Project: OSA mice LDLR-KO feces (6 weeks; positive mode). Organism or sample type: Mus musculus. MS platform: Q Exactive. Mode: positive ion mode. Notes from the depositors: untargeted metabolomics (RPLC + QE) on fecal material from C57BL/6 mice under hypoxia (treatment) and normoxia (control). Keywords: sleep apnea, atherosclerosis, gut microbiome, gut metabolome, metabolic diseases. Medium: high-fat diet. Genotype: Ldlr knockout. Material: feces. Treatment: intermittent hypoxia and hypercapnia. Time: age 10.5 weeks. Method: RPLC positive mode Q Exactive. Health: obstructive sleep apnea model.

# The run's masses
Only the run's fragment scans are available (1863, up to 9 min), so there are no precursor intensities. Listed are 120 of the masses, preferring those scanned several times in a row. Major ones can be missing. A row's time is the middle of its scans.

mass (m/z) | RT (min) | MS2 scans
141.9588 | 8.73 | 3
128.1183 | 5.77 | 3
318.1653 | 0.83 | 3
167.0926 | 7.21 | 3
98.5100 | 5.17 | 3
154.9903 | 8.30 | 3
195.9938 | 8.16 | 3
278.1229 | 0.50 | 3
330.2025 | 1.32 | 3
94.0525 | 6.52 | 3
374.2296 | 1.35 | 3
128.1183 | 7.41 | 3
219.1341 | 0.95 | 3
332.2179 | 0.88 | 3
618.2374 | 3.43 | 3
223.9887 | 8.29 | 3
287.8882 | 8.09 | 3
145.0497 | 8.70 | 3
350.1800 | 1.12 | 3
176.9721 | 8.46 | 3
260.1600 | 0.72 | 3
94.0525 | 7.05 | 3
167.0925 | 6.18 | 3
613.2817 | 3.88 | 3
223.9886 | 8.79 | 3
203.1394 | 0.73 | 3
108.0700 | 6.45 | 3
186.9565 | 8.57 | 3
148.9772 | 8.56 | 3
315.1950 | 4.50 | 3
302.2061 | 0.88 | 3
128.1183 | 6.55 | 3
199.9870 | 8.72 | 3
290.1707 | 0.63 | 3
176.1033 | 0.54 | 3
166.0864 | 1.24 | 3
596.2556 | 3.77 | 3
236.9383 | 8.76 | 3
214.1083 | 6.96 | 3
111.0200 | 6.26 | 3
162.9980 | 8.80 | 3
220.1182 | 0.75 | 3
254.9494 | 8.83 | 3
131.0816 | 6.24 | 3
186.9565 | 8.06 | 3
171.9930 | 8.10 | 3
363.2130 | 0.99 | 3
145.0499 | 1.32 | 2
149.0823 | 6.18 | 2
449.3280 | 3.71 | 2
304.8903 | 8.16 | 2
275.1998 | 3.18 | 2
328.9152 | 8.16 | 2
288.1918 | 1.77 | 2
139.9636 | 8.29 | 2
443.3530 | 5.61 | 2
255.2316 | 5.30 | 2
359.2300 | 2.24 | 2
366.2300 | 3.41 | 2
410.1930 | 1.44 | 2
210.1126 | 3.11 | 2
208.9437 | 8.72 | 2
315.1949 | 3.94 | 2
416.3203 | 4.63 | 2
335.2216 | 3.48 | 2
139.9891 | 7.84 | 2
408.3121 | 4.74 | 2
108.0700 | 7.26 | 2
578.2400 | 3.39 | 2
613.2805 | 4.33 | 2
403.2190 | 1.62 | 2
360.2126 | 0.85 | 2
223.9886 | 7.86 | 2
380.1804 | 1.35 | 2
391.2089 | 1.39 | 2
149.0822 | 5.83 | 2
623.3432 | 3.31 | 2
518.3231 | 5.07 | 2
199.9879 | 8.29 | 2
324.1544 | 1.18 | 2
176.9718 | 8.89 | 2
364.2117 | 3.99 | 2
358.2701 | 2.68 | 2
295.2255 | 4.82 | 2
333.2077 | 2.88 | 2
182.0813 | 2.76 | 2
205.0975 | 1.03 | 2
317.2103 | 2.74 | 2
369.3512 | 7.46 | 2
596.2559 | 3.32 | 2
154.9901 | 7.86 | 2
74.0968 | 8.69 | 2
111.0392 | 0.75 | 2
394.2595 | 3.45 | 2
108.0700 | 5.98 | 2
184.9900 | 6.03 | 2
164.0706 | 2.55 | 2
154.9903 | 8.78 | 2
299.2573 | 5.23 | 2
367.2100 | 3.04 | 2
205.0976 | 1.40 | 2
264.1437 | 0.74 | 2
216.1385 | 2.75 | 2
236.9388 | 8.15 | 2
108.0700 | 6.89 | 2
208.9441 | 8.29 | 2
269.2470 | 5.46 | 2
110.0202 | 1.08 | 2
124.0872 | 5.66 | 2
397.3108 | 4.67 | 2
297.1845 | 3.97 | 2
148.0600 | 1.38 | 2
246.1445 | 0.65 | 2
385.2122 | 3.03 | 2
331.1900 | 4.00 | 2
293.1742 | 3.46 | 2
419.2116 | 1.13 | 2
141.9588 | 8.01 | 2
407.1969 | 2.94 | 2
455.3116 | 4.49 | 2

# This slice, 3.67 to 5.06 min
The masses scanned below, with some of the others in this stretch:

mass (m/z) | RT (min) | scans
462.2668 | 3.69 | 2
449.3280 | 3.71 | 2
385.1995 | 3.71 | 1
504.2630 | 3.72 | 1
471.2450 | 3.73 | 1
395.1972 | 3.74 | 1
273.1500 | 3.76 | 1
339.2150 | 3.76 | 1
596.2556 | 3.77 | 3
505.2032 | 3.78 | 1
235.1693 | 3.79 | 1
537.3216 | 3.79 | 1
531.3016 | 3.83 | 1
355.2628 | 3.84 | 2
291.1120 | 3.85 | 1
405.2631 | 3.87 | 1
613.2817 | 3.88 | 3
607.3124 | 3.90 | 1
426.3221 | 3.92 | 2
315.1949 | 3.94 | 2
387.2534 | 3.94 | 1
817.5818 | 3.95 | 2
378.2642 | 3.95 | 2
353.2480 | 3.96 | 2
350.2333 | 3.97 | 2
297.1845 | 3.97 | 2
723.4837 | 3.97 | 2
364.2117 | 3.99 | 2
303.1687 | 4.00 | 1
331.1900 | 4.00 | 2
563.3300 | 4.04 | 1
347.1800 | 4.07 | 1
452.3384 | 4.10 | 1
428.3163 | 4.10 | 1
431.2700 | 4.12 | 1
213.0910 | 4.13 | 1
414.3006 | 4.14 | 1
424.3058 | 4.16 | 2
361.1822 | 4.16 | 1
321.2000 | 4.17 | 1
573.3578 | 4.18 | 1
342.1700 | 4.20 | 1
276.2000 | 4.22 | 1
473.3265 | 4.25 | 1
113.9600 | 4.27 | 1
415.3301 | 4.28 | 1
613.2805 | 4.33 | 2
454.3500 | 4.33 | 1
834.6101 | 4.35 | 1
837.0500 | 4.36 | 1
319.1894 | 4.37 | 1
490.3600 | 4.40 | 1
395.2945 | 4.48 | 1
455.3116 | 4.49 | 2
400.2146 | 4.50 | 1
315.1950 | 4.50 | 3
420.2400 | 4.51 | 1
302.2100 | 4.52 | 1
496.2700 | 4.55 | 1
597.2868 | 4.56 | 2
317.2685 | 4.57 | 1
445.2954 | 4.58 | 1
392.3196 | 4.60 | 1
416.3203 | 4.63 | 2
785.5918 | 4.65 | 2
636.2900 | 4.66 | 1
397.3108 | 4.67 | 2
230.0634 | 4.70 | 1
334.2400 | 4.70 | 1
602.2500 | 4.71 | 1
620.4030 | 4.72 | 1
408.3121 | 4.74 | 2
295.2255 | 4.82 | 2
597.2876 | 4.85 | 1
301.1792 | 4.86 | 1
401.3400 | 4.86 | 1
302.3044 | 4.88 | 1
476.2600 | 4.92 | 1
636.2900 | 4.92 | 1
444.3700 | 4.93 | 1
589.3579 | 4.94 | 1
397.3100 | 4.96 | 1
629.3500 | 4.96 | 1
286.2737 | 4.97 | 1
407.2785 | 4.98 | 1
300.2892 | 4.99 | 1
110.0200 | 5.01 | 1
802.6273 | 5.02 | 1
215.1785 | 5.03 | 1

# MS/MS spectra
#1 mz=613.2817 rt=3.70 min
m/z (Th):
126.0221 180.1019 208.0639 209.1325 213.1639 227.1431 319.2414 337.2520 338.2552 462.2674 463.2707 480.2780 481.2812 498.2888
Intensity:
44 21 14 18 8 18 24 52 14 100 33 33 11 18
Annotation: Tentatively 3-Sulfocholyltaurine, CC(CCC(=O)NCCS(=O)(=O)O)C1CCC2C3C(O)CC4CC(OS(=O)(=O)O)CCC4(C)C3CC(O)C12C or a related isomer (C26H45NO10S2, [M+NH4]+). Class: Steroids and steroid derivatives.
Structure candidates for C26H45NO10S2 [M+NH4]+, most likely first: 3-Sulfocholyltaurine, CC(CCC(=O)NCCS(=O)(=O)O)C1CCC2C3C(O)CC4CC(OS(=O)(=O)O)CCC4(C)C3CC(O)C12C (0.28) | CC(CCC(=O)NCCS(=O)(=O)O)C1CCC2C3C(OS(=O)(=O)O)CC4CC(O)CCC4(C)C3CC(O)C12C (0.14) | CC(CCC(=O)NCCS(=O)(=O)O)C1CCC2C3C(O)CC4CC(O)CCC4(C)C3CC(OS(=O)(=O)O)C12C (in silico) (0.03) | something else (0.55)
Peak assignments: m/z 498.2888 C23H48NO6S2+ (loss of C3HNO4) | m/z 480.2780 C22H42NO10+ (loss of C4H7NS2) | m/z 462.2674 C22H40NO9+ (loss of C4H9NOS2) | m/z 227.1431 C16H19O+ | m/z 213.1639 C16H21+ | m/z 208.0639 C7H14NO4S+ | m/z 180.1019 C10H14NO2+ | m/z 126.0221 C2H8NO3S+

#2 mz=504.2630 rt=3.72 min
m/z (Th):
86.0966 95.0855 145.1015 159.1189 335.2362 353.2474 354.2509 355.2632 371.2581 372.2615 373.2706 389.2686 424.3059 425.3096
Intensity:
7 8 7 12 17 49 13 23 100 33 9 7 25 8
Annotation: Ion formula probably C24H42NO8S+.

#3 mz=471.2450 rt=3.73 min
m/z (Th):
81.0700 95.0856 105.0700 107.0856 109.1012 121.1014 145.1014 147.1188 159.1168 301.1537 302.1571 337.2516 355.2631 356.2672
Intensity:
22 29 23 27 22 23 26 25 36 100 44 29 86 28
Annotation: Fragments with one fitting formula: 159.1168 C12H15+, 145.1014 C11H13+, 121.1014 C9H13+, 109.1012 C8H13+, 107.0856 C8H11+, 105.0700 C8H9+, 95.0856 C7H11+, 81.0700 C6H9+. No confident formula. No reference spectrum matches.

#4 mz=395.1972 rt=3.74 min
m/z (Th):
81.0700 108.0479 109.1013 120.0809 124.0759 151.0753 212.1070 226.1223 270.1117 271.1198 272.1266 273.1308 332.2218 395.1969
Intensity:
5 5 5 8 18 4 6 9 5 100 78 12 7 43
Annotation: Ion formula probably C23H27N2O4+.
Peak assignments: m/z 395.1969 precursor | m/z 272.1266 C16H18NO3+ (loss of C7H9NO) | m/z 271.1198 C16H17NO3+• | m/z 270.1117 C16H16NO3+ (loss of C7H11NO) | m/z 226.1223 C15H16NO+ (loss of C8H11NO3) | m/z 212.1070 C14H14NO+ (loss of C9H13NO3) | m/z 151.0753 C9H11O2+ | m/z 124.0759 C7H10NO+ | m/z 120.0809 C8H10N+ | m/z 109.1013 C8H13+ | m/z 81.0700 C6H9+

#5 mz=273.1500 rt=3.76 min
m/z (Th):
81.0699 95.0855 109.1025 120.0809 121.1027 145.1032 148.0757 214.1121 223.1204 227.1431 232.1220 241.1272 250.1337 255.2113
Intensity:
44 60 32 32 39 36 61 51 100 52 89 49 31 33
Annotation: Fragments with one fitting formula: 95.0855 C7H11+, 81.0699 C6H9+. No confident formula. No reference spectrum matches.

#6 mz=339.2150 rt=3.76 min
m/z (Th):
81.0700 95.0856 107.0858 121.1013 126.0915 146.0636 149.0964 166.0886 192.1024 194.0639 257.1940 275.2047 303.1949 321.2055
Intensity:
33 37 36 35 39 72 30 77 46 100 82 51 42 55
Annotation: Mass differences fit H2O to 321.2055, 2 H2O to 303.1949. Fragments with one fitting formula: 121.1013 C9H13+, 107.0858 C8H11+, 95.0856 C7H11+, 81.0700 C6H9+. No confident formula. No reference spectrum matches.

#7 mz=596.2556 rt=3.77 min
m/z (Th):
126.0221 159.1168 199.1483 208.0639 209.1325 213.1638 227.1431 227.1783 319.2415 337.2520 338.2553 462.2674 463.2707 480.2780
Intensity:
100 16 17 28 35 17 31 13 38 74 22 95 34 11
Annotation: Tentatively 3-Sulfocholyltaurine, CC(CCC(=O)NCCS(=O)(=O)O)C1CCC2C3C(O)CC4CC(OS(=O)(=O)O)CCC4(C)C3CC(O)C12C or a related isomer (C26H45NO10S2, [M+H]+). Class: Steroids and steroid derivatives.
Structure candidates for C26H45NO10S2 [M+H]+, most likely first: 3-Sulfocholyltaurine, CC(CCC(=O)NCCS(=O)(=O)O)C1CCC2C3C(O)CC4CC(OS(=O)(=O)O)CCC4(C)C3CC(O)C12C (0.40) | CC(CCC(=O)NCCS(=O)(=O)O)C1CCC2C3C(OS(=O)(=O)O)CC4CC(O)CCC4(C)C3CC(O)C12C (0.13) | CC(CCC(=O)NCCS(=O)(=O)O)C1CCC2C3C(OS(=O)(=O)O)C(O)C4CC(O)CCC4(C)C3CCC12C (0.06) | something else (0.41)
Peak assignments: m/z 480.2780 C22H42NO10+ (loss of C4H4S2) | m/z 462.2674 C22H40NO9+ (loss of C4H6OS2) | m/z 337.2520 C24H33O+ | m/z 319.2415 C24H31+ | m/z 227.1783 C17H23+ | m/z 227.1431 C16H19O+ | m/z 213.1638 C16H21+ | m/z 209.1325 C16H17+ | m/z 208.0639 C7H14NO4S+ | m/z 199.1483 C15H19+ | m/z 159.1168 C12H15+ | m/z 126.0221 C2H8NO3S+

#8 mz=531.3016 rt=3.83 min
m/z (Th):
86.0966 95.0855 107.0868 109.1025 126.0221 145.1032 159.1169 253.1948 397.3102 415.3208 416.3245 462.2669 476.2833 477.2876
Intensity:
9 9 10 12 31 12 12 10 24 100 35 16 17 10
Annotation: Ion formula probably C27H47O8S+. This scan alone may not settle the call.

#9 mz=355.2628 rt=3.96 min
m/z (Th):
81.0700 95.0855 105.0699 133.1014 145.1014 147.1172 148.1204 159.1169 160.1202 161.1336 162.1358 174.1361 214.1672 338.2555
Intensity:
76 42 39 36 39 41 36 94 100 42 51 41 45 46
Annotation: Ion formula probably C24H35O2+.
Peak assignments: m/z 161.1336 C12H17+ (loss of C12H18O2) | m/z 159.1169 C12H15+ (loss of C12H20O2) | m/z 147.1172 C11H15+ | m/z 145.1014 C11H13+ | m/z 133.1014 C10H13+ | m/z 105.0699 C8H9+ | m/z 95.0855 C7H11+ | m/z 81.0700 C6H9+

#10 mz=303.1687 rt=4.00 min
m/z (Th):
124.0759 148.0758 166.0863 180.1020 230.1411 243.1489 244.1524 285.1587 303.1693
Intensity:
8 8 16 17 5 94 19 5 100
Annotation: Tentatively CCC1=C(C)C(=O)NC1=Cc1[nH]c(C)c(CCC(=O)O)c1C or a related isomer (C17H22N2O3, [M+H]+). Class: Tetrapyrroles and derivatives.
Structure candidates for C17H22N2O3 [M+H]+, most likely first: CCC1=C(C)C(=O)NC1=Cc1[nH]c(C)c(CCC(=O)O)c1C (0.29) | CCC1=C(CC)C(=Cc2[nH]cc(CCC(=O)O)c2C)NC1=O (0.05) | CCC1=C(C)C(=O)NC1=Cc1cc(C)c(CCCC(=O)O)[nH]1 (0.04) | something else (0.62)
Peak assignments: m/z 303.1693 precursor | m/z 285.1587 C17H21N2O2+ (loss of H2O) | m/z 243.1489 C15H19N2O+ (loss of C2H4O2) | m/z 180.1020 C10H14NO2+ (loss of C7H9NO) | m/z 166.0863 C9H12NO2+ (loss of C8H11NO) | m/z 148.0758 C9H10NO+ (loss of C8H13NO2) | m/z 124.0759 C7H10NO+ (loss of C10H13NO2)

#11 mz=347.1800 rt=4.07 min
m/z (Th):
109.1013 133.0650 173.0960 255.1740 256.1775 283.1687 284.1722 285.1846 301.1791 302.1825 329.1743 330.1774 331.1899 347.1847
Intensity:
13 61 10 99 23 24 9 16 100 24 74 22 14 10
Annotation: Fragments with one fitting formula: 109.1013 C8H13+. No confident formula. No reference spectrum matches.

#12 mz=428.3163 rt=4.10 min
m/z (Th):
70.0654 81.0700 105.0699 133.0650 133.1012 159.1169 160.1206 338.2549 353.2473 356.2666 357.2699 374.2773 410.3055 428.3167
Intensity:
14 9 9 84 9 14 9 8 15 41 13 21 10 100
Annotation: Mass differences fit H2O to 410.3055. Fragments with one fitting formula: 159.1169 C12H15+, 133.1012 C10H13+, 105.0699 C8H9+, 81.0700 C6H9+, 70.0654 C4H8N+. Often a marker: 70.0654 (proline immonium); isomers are possible. No confident formula. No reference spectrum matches.

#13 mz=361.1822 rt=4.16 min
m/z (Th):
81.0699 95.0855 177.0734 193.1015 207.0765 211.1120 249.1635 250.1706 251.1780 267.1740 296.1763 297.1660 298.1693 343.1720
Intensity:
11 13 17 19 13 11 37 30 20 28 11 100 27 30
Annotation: Mass differences fit H2O to 343.1720, CH2O2 + H2O to 297.1660. Fragments with one fitting formula: 95.0855 C7H11+, 81.0699 C6H9+. Tentative formulas, best first: C21H29O3S+ 0.30. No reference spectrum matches.

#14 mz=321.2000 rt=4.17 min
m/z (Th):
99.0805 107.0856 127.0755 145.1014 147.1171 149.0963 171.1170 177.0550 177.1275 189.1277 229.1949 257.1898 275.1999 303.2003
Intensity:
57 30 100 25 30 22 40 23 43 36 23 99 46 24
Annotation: Fragments with one fitting formula: 171.1170 C13H15+, 147.1171 C11H15+, 145.1014 C11H13+, 107.0856 C8H11+. No confident formula. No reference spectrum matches.

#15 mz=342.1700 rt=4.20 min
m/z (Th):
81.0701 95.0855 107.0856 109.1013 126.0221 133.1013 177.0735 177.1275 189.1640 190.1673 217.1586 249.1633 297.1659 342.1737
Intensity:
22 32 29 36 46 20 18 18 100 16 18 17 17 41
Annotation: Ion formula probably C17H28NO4S+.
Peak assignments: m/z 342.1737 precursor | m/z 217.1586 C15H21O+ (loss of C2H7NO3S) | m/z 189.1640 C14H21+ (loss of C3H7NO4S) | m/z 177.1275 C12H17O+ (loss of C5H11NO3S) | m/z 177.0735 C11H13S+ (loss of C6H15NO4) | m/z 133.1013 C10H13+ | m/z 126.0221 C2H8NO3S+ | m/z 109.1013 C8H13+ | m/z 107.0856 C8H11+ | m/z 95.0855 C7H11+ | m/z 81.0701 C6H9+

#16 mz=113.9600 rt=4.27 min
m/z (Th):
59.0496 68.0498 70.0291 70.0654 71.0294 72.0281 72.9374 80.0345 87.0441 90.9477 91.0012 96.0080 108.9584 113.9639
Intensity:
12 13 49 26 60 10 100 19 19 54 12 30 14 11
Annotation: No confident formula. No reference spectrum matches.

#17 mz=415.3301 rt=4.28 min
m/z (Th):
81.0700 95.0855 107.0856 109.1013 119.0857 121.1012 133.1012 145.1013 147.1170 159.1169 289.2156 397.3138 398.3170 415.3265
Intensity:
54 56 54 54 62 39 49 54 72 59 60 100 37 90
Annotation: Fragments with one fitting formula: 159.1169 C12H15+, 147.1170 C11H15+, 145.1013 C11H13+, 133.1012 C10H13+, 121.1012 C9H13+, 119.0857 C9H11+, 109.1013 C8H13+, 107.0856 C8H11+, 95.0855 C7H11+, 81.0700 C6H9+. No confident formula. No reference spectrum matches.

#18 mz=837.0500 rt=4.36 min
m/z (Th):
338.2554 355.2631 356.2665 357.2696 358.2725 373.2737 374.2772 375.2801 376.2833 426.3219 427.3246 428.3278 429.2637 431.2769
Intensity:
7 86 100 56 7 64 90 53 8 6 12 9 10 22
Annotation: No confident formula. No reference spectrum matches.

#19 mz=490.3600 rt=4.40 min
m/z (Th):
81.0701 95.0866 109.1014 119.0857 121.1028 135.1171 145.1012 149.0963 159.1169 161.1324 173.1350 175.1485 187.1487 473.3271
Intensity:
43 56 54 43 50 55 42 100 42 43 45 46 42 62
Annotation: Fragments with one fitting formula: 161.1324 C12H17+, 159.1169 C12H15+, 145.1012 C11H13+, 135.1171 C10H15+, 119.0857 C9H11+, 109.1014 C8H13+, 95.0866 C7H11+, 81.0701 C6H9+. No confident formula. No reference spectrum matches.

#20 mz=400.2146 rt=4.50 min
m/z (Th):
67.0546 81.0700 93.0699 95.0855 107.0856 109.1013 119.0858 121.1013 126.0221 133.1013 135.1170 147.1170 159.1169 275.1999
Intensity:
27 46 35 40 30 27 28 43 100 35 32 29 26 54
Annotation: Tentative formulas, best first: C20H34NO5S+ 0.63; C23H31ClN3O+ 0.11. Under C20H34NO5S+: fragment formulas: 275.1999 C18H27O2+, 159.1169 C12H15+, 147.1170 C11H15+, 135.1170 C10H15+, 133.1013 C10H13+, 126.0221 C2H8NO3S+, 121.1013 C9H13+, 119.0858 C9H11+, 109.1013 C8H13+, 107.0856 C8H11+, 95.0855 C7H11+, 93.0699 C7H9+, 81.0700 C6H9+, 67.0546 C5H7+. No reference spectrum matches.

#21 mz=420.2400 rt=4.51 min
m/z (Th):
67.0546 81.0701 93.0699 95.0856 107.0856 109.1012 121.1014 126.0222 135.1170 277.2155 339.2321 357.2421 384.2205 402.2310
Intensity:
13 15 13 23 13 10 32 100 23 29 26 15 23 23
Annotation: Likely formula C20H37NO6S ([M+H]+, ion C20H38NO6S+).
Peak assignments: m/z 402.2310 C20H36NO5S+ (loss of H2O) | m/z 384.2205 C20H34NO4S+ (loss of 2 H2O) | m/z 277.2155 C18H29O2+ | m/z 135.1170 C10H15+ | m/z 126.0222 C2H8NO3S+ | m/z 121.1014 C9H13+ | m/z 109.1012 C8H13+ | m/z 107.0856 C8H11+ | m/z 95.0856 C7H11+ | m/z 93.0699 C7H9+ | m/z 81.0701 C6H9+ | m/z 67.0546 C5H7+

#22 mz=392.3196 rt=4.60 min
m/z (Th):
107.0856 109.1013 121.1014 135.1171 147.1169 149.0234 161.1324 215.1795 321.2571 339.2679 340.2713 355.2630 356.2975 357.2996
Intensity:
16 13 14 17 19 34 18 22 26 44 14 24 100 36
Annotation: Mass differences fit 2 H2O to 356.2975. Fragments with one fitting formula: 161.1324 C12H17+, 147.1169 C11H15+, 135.1171 C10H15+, 121.1014 C9H13+, 109.1013 C8H13+, 107.0856 C8H11+. No confident formula. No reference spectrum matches.

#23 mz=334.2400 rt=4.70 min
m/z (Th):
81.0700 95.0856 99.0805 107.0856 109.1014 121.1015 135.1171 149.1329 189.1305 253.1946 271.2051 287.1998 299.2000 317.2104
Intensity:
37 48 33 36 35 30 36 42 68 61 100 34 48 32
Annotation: Likely formula C20H28O3 ([M+NH4]+, ion C20H32NO3+).
Structure candidates for C20H28O3 [M+NH4]+, most likely first: CC(C)(O)c1ccc2c(c1)CCC1C(C)(C(=O)O)CCCC21C (0.11) | Majusanic acid E, CC(CO)c1ccc2c(c1)CCC1C(C)(C(=O)O)CCCC21C (0.05) | something else (0.84)
Peak assignments: m/z 317.2104 C20H29O3+ (loss of NH3) | m/z 299.2000 C20H27O2+ (loss of H2O + NH3) | m/z 287.1998 C19H27O2+ (loss of CH5NO) | m/z 271.2051 C19H27O+ (loss of CH5NO2) | m/z 253.1946 C19H25+ | m/z 149.1329 C11H17+ (loss of C9H15NO3) | m/z 135.1171 C10H15+ (loss of C10H17NO3) | m/z 121.1015 C9H13+ | m/z 109.1014 C8H13+ | m/z 107.0856 C8H11+ | m/z 99.0805 C6H11O+ | m/z 95.0856 C7H11+ | m/z 81.0700 C6H9+

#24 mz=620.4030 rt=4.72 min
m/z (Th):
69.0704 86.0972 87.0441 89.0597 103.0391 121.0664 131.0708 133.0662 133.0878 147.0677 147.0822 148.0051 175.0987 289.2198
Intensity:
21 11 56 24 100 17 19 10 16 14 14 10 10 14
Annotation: Likely formula C31H54O11 ([M+NH4]+, ion C31H58NO11+).
Peak assignments: m/z 131.0708 C6H11O3+ | m/z 103.0391 C4H7O3+ | m/z 89.0597 C4H9O2+ | m/z 87.0441 C4H7O2+ | m/z 69.0704 C5H9+

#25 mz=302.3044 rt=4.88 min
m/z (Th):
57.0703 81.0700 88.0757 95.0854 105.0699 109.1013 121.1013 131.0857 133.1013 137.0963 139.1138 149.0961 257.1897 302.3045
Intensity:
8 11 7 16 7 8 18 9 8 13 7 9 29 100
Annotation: Fragments with one fitting formula: 95.0854 C7H11+, 88.0757 C4H10NO+, 81.0700 C6H9+, 57.0703 C4H9+. No confident formula. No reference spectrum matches.

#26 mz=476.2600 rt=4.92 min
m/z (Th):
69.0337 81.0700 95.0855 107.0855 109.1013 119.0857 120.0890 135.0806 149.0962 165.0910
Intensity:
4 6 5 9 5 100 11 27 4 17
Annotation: Fragments with one fitting formula: 119.0857 C9H11+, 107.0855 C8H11+, 95.0855 C7H11+, 81.0700 C6H9+. No confident formula. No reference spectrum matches.

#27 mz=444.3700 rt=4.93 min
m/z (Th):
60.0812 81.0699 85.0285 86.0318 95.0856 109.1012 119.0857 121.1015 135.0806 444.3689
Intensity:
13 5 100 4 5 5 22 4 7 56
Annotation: acylcarnitine; CAR 18:0;O; C25H49NO5; [M+H]+.
Peak assignments: m/z 444.3689 precursor | m/z 135.0806 C9H11O+ | m/z 121.1015 C9H13+ | m/z 119.0857 C9H11+ | m/z 109.1012 C8H13+ | m/z 95.0856 C7H11+ | m/z 85.0285 C4H5O2+ | m/z 81.0699 C6H9+ | m/z 60.0812 C3H10N+

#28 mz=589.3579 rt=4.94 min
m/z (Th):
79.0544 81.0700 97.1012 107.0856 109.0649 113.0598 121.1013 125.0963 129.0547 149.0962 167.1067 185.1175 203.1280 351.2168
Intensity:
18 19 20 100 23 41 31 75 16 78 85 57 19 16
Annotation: Fragments with one fitting formula: 121.1013 C9H13+, 107.0856 C8H11+, 97.1012 C7H13+, 81.0700 C6H9+, 79.0544 C6H7+. Tentative formulas, best first: C30H53O11+ 0.29. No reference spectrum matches.

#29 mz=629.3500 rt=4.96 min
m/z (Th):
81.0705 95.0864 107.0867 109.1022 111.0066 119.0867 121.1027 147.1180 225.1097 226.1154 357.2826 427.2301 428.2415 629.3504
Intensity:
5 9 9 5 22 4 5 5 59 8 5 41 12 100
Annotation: Fragments with one fitting formula: 147.1180 C11H15+, 119.0867 C9H11+, 109.1022 C8H13+, 107.0867 C8H11+, 95.0864 C7H11+, 81.0705 C6H9+. No confident formula. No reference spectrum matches.

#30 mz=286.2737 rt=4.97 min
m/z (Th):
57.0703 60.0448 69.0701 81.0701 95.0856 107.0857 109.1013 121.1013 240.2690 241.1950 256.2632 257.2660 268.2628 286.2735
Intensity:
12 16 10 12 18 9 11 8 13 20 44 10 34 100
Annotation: Likely formula C17H35NO2 ([M+H]+, ion C17H36NO2+).
Peak assignments: m/z 286.2735 precursor | m/z 268.2628 C17H34NO+ (loss of H2O) | m/z 256.2632 C16H34NO+ (loss of CH2O) | m/z 240.2690 C16H34N+ (loss of CH2O2) | m/z 121.1013 C9H13+ | m/z 109.1013 C8H13+ | m/z 107.0857 C8H11+ | m/z 95.0856 C7H11+ | m/z 81.0701 C6H9+ | m/z 69.0701 C5H9+ | m/z 60.0448 C2H6NO+ | m/z 57.0703 C4H9+

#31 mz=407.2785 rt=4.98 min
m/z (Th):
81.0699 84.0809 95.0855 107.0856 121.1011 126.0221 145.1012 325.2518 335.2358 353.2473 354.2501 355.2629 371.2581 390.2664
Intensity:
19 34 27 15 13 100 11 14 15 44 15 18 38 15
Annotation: Mass differences fit 2 H2O to 371.2581, 3 H2O to 353.2473. Fragments with one fitting formula: 145.1012 C11H13+, 121.1011 C9H13+, 107.0856 C8H11+, 95.0855 C7H11+, 84.0809 C5H10N+, 81.0699 C6H9+. Often a marker: 84.0809 (lysine or pipecolate immonium); isomers are possible. No confident formula. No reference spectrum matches.

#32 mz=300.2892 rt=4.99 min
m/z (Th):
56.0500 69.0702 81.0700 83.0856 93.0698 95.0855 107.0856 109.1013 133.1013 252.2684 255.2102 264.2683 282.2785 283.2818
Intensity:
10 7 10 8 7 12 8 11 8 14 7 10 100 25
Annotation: [M+H]+ of C18H37NO2. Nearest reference: SPB 18:1;O2; the fit is partial. Compound class: sphingoid base.
Peak assignments: m/z 282.2785 C18H36NO+ (loss of H2O) | m/z 264.2683 C18H34N+ (loss of 2 H2O) | m/z 252.2684 C17H34N+ (loss of CH4O2) | m/z 109.1013 C8H13+ | m/z 107.0856 C8H11+ | m/z 95.0855 C7H11+ | m/z 93.0698 C7H9+ | m/z 83.0856 C6H11+ | m/z 81.0700 C6H9+ | m/z 69.0702 C5H9+ | m/z 56.0500 C3H6N+

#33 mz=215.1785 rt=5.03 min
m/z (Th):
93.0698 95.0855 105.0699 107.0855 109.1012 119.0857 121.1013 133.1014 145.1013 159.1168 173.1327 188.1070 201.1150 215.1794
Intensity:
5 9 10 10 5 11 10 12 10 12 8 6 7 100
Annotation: The ion is C16H23+.
Peak assignments: m/z 215.1794 precursor | m/z 173.1327 C13H17+ (loss of C3H6) | m/z 159.1168 C12H15+ (loss of C4H8) | m/z 145.1013 C11H13+ (loss of C5H10) | m/z 133.1014 C10H13+ (loss of C6H10) | m/z 121.1013 C9H13+ (loss of C7H10) | m/z 119.0857 C9H11+ (loss of C7H12) | m/z 109.1012 C8H13+ (loss of C8H10) | m/z 107.0855 C8H11+ (loss of C8H12) | m/z 105.0699 C8H9+ (loss of C8H14) | m/z 95.0855 C7H11+ (loss of C9H12) | m/z 93.0698 C7H9+ (loss of C9H14)

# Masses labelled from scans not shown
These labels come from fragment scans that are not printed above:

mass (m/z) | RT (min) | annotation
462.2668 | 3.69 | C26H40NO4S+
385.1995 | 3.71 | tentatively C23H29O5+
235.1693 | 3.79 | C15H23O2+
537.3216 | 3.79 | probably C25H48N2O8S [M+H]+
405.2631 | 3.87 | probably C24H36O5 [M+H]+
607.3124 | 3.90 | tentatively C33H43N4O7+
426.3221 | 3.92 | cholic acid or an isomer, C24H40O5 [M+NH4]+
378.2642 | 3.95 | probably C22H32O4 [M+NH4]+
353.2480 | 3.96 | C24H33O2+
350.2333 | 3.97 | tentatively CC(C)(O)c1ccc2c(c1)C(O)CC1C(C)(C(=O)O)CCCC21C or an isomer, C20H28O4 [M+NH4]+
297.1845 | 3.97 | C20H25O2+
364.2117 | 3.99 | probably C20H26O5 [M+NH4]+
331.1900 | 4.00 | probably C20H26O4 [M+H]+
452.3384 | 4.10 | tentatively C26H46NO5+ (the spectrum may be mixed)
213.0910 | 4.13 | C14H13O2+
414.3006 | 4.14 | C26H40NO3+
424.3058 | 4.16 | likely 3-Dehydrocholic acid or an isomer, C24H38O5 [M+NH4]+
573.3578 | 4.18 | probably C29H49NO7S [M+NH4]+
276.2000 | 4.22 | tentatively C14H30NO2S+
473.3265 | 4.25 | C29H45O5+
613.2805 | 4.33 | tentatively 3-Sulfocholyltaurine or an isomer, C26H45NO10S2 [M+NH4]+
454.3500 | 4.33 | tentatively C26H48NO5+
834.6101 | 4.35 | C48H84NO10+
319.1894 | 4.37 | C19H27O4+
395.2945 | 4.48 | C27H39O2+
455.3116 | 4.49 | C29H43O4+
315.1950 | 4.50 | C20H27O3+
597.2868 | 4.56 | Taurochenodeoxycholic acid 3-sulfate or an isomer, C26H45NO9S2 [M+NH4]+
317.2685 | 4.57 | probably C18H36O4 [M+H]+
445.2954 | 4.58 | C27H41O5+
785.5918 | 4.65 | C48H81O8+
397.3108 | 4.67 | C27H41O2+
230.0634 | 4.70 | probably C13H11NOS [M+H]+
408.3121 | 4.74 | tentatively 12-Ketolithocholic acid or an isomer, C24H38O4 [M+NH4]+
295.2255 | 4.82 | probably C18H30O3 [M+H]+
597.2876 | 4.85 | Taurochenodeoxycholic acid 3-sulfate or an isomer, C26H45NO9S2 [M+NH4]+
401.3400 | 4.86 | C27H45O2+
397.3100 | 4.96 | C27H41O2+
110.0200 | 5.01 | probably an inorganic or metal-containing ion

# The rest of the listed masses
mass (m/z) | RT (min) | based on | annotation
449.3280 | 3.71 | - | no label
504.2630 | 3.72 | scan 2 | tentatively C24H42NO8S+
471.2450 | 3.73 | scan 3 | no label
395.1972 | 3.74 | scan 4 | tentatively C23H27N2O4+
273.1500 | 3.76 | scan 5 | no label
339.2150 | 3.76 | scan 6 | no label
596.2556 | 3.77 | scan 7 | tentatively 3-Sulfocholyltaurine or an isomer, C26H45NO10S2 [M+H]+
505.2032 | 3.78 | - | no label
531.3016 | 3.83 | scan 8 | tentatively C27H47O8S+
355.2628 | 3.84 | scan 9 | tentatively C24H35O2+
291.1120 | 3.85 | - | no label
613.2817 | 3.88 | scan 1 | tentatively 3-Sulfocholyltaurine or an isomer, C26H45NO10S2 [M+NH4]+
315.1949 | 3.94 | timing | probably [M+H-H2O]+ of the molecule that gives 350.2333 (C20H28O4)
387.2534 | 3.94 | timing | probably [M+H-H2O]+ of the molecule that gives 405.2631 (C24H36O5)
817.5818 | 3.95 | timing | probably [2M+H]+ of the molecule that gives 426.3221 (cholic acid or an isomer)
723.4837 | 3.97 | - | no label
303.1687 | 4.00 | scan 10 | tentatively CCC1=C(C)C(=O)NC1=Cc1[nH]c(C)c(CCC(=O)O)c1C or an isomer, C17H22N2O3 [M+H]+
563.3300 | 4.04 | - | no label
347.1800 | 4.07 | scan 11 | no label
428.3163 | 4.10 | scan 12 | no label
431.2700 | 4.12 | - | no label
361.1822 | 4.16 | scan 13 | no label
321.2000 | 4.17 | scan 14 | no label
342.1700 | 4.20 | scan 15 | tentatively C17H28NO4S+
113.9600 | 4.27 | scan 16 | no label
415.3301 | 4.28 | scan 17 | no label
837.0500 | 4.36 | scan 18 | no label
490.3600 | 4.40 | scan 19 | no label
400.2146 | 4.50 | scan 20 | no label
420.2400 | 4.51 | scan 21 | probably C20H37NO6S [M+H]+
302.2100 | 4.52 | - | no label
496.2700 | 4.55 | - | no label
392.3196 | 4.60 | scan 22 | no label
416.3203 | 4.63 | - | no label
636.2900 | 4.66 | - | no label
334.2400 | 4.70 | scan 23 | probably C20H28O3 [M+NH4]+
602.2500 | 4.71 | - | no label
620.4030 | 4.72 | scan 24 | probably C31H54O11 [M+NH4]+
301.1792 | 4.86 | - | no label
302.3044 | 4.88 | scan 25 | no label
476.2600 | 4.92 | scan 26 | no label
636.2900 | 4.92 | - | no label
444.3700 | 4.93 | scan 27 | CAR 18:0;O, C25H49NO5 [M+H]+
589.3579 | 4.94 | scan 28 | no label
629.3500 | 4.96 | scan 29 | no label
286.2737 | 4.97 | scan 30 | probably C17H35NO2 [M+H]+
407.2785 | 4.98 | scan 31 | no label
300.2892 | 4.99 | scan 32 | tentatively SPB 18:1;O2 or an isomer, C18H37NO2 [M+H]+
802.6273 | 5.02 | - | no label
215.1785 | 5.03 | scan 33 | C16H23+

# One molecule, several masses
- At 3.87 min, 2 masses probably come from one molecule, C24H36O5: 405.2631 [M+H]+ and 387.2534 [M+H-H2O]+.
- At 3.92 min, 2 masses probably come from one molecule, cholic acid or an isomer (C24H40O5): 426.3221 [M+NH4]+ and 817.5818 [2M+H]+.
- At 3.97 min, 2 masses probably come from one molecule, tentatively CC(C)(O)c1ccc2c(c1)C(O)CC1C(C)(C(=O)O)CCCC21C or an isomer (C20H28O4): 350.2333 [M+NH4]+ and 315.1949 [M+H-H2O]+.